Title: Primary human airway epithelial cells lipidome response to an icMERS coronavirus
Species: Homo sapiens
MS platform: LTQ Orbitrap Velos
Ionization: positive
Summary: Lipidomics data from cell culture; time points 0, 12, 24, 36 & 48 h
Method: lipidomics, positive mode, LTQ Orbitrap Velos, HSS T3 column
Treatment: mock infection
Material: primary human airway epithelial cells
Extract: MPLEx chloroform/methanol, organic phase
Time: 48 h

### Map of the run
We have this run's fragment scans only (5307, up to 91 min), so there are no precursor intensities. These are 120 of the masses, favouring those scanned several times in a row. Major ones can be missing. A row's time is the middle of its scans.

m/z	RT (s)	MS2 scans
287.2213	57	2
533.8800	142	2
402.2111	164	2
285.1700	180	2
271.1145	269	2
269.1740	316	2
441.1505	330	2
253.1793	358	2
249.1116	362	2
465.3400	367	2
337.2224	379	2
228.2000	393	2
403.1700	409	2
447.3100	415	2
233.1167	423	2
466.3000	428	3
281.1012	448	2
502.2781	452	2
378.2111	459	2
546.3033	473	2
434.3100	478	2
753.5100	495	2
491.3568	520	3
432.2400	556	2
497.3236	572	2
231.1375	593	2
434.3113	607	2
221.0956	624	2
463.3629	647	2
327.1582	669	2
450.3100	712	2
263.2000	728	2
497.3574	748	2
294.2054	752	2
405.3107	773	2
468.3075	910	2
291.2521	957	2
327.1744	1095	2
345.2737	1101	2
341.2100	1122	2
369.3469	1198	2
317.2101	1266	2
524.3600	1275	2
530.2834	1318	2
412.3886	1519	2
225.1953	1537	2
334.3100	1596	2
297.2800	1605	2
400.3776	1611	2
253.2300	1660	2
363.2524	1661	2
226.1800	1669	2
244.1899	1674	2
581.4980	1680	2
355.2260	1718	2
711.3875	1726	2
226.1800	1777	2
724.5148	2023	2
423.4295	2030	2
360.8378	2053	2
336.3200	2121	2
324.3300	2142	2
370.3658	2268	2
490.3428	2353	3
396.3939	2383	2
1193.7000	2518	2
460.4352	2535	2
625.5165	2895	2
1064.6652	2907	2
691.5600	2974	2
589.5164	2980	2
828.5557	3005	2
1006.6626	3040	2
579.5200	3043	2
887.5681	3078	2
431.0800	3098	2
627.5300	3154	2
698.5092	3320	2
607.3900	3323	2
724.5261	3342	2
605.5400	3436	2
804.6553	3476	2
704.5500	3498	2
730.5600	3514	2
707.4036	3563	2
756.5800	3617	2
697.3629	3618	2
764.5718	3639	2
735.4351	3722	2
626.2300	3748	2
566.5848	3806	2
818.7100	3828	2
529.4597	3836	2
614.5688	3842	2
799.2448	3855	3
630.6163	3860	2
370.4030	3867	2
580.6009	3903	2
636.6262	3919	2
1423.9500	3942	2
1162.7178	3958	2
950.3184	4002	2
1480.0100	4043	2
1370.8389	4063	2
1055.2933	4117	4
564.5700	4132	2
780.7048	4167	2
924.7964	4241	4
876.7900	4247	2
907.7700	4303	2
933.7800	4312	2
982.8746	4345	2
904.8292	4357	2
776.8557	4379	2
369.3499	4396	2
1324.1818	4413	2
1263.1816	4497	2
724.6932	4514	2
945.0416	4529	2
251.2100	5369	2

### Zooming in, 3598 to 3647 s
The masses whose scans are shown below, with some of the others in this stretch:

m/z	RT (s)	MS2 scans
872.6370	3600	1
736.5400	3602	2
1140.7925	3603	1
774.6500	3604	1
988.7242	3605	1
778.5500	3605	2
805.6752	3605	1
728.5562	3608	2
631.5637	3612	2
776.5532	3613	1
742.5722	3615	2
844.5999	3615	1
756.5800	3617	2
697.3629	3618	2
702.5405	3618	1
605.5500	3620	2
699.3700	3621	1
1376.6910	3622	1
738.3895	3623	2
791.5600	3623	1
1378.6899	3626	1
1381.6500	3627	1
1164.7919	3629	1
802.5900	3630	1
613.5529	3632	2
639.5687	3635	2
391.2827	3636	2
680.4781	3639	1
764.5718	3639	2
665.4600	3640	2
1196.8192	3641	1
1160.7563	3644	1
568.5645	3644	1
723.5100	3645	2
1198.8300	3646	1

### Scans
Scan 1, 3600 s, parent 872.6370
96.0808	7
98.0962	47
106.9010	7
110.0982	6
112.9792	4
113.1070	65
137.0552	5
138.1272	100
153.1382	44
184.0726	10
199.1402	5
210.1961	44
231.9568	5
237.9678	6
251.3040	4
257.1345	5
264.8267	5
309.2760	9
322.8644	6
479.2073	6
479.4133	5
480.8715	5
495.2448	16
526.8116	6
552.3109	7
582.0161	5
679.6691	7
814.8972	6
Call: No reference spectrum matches. Formula: undetermined. Small ions: 153.1382 C9H17N2+, 138.1272 C9H16N+, 113.1070 C6H13N2+, 98.0962 C6H12N+, 96.0808 C6H10N+.

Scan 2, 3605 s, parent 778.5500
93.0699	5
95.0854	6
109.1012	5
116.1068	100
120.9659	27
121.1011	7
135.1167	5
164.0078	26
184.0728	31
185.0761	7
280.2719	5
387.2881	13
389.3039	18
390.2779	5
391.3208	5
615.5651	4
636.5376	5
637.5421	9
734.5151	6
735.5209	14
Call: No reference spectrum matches. Formula: undetermined. Small ions: 121.1011 C9H13+, 116.1068 C6H14NO+, 109.1012 C8H13+, 95.0854 C7H11+, 93.0699 C7H9+.

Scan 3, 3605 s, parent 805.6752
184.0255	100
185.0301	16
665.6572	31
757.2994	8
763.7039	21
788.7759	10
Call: Tentative composition C45H94N2O7P+. This scan alone may not settle the call.

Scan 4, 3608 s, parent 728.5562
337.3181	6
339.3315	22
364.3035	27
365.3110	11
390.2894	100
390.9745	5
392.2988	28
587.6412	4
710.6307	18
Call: Tentative composition C41H79NO7P+.

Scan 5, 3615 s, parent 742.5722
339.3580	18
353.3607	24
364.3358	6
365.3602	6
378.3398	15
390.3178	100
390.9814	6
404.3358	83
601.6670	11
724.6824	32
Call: The ion is C42H81NO7P+. This scan alone may not settle the call.

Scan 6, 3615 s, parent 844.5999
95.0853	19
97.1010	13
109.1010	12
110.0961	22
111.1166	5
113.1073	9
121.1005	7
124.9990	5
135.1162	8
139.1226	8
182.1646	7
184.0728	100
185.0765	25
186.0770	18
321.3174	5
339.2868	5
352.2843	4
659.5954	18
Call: C46H87NO10P+; most likely C46H86NO10P as [M+H]+. No structure assigned. Estimated probability 0.92. Likely class: Glycerophospholipids.
Annotated peaks:
659.5954: C43H79O4+
352.2843: C21H38NO3+
184.0728: C5H15NO4P+
135.1162: C10H15+
124.9990: C2H6O4P+
121.1005: C9H13+
111.1166: C8H15+
110.0961: C7H12N+
109.1010: C8H13+
97.1010: C7H13+
95.0853: C7H11+

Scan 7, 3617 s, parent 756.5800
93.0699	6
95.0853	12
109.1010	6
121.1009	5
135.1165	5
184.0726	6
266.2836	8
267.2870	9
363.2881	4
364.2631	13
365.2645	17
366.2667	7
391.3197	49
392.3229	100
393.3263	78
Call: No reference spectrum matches. Formula: undetermined. Small ions: 109.1010 C8H13+, 95.0853 C7H11+, 93.0699 C7H9+.

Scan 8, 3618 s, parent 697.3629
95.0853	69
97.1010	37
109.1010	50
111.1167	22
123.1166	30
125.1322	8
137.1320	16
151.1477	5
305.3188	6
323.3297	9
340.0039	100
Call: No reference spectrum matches. Formula: undetermined. Small ions: 137.1320 C10H17+, 125.1322 C9H17+, 123.1166 C9H15+, 111.1167 C8H15+, 109.1010 C8H13+, 97.1010 C7H13+, 95.0853 C7H11+.

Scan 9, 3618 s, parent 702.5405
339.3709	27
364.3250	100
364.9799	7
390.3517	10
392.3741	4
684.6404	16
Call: The ion is C39H77NO7P+. Estimated probability 0.97. Likely class: Glycerophospholipids. This scan alone may not settle the call.

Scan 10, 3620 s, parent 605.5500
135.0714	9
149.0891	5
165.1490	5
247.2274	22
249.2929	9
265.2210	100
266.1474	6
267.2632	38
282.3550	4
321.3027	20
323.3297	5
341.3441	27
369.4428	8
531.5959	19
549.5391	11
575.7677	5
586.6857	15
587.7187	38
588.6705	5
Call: The ion is C39H73O4+. This scan alone may not settle the call.

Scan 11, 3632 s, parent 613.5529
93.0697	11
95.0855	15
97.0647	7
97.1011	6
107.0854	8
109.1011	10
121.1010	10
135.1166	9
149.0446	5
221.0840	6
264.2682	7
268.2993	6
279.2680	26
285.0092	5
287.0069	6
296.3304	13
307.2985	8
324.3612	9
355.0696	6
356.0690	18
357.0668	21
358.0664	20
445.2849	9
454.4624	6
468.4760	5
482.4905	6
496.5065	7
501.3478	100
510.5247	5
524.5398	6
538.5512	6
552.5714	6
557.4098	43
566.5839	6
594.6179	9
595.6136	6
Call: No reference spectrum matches. Formula: undetermined. Small ions: 135.1166 C10H15+, 121.1010 C9H13+, 109.1011 C8H13+, 107.0854 C8H11+, 97.1011 C7H13+, 97.0647 C6H9O+, 95.0855 C7H11+, 93.0697 C7H9+.

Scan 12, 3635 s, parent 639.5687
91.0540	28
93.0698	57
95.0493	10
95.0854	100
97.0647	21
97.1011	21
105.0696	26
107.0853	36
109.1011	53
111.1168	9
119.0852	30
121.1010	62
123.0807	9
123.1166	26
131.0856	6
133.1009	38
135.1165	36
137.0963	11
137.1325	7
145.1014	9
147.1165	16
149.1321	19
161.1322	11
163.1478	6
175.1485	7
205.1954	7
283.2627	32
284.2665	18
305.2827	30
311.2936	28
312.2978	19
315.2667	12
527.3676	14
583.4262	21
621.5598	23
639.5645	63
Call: Tentative composition C43H75O3+.
Annotated peaks:
639.5645: precursor
621.5598: C43H73O2+ (H2O lost)
315.2667: C22H35O+
311.2936: C20H39O2+
305.2827: C21H37O+
283.2627: C18H35O2+
205.1954: C15H25+
175.1485: C13H19+
163.1478: C12H19+
161.1322: C12H17+
149.1321: C11H17+
147.1165: C11H15+
145.1014: C11H13+
137.1325: C10H17+
137.0963: C9H13O+
135.1165: C10H15+
133.1009: C10H13+
131.0856: C10H11+
123.1166: C9H15+
123.0807: C8H11O+
121.1010: C9H13+
119.0852: C9H11+
111.1168: C8H15+
109.1011: C8H13+
107.0853: C8H11+
105.0696: C8H9+
97.1011: C7H13+
97.0647: C6H9O+
95.0854: C7H11+
95.0493: C6H7O+
93.0698: C7H9+
91.0540: C7H7+

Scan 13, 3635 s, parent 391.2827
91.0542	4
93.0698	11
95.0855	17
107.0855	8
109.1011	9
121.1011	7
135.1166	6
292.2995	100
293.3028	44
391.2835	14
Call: Tentative composition C24H39O4+. Much of the strong signal is not assigned to this ion.

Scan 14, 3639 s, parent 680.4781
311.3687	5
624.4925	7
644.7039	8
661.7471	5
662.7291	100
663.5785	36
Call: Tentative composition C42H67NO4P+. This ion alone may not settle the call. Much of the strong signal is not assigned to this ion.

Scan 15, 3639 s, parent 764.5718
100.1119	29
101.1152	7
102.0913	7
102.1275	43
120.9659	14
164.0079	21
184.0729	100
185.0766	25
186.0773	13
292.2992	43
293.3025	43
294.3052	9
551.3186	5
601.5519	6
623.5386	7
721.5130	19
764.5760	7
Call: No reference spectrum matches. Formula: undetermined. Small ions: 102.1275 C6H16N+, 102.0913 C5H12NO+, 100.1119 C6H14N+.

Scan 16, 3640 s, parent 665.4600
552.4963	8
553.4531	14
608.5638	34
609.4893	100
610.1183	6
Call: Tentative composition C42H64O4P+. The selected precursor is its M+2 isotope peak.

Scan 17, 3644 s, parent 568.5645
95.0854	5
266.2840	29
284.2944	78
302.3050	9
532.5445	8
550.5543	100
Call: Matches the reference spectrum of Cer 36:0;O2: C36H73NO3, ion [M+H]+. Class: ceramide.
Annotated peaks:
550.5543: C36H72NO2+ (H2O lost)
532.5445: C36H70NO+ (2 H2O lost)
302.3050: C18H40NO2+
284.2944: C18H38NO+
266.2840: C18H36N+
95.0854: C7H11+

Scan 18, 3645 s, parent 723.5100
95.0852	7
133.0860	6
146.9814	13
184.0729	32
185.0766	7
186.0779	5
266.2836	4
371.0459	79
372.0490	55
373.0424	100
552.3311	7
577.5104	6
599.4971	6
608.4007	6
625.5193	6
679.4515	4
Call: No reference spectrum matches. Formula: undetermined. Small ions: 133.0860 C6H13O3+, 95.0852 C7H11+.

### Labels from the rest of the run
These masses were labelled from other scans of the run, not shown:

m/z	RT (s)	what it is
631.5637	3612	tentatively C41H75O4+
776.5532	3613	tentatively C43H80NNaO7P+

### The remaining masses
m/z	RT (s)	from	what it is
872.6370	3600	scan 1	unknown
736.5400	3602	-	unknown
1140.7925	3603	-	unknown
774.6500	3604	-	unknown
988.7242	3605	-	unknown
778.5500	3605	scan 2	unknown
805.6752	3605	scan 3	tentatively C45H94N2O7P+
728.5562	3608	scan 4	tentatively C41H79NO7P+
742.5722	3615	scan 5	probably C42H81NO7P+
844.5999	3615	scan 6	probably C46H86NO10P [M+H]+
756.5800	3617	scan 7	unknown
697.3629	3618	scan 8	unknown
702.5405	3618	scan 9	probably C39H77NO7P+
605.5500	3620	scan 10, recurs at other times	probably C39H73O4+ (perhaps background, or a peak's tail)
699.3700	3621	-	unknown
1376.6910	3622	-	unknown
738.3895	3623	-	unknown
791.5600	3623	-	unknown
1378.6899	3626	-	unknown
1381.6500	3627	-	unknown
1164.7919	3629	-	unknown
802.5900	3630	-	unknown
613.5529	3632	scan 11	unknown
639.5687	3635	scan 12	tentatively C43H75O3+
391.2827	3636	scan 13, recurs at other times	tentatively C24H39O4+ (the spectrum may be mixed) (perhaps background, or a peak's tail)
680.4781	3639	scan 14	tentatively C42H67NO4P+ (the spectrum may be mixed)
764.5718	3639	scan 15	unknown
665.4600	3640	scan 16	perhaps an isotope peak of C42H64O4P+
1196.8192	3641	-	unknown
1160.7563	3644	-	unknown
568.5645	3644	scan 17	putatively Cer 36:0;O2, C36H73NO3 [M+H]+
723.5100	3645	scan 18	unknown
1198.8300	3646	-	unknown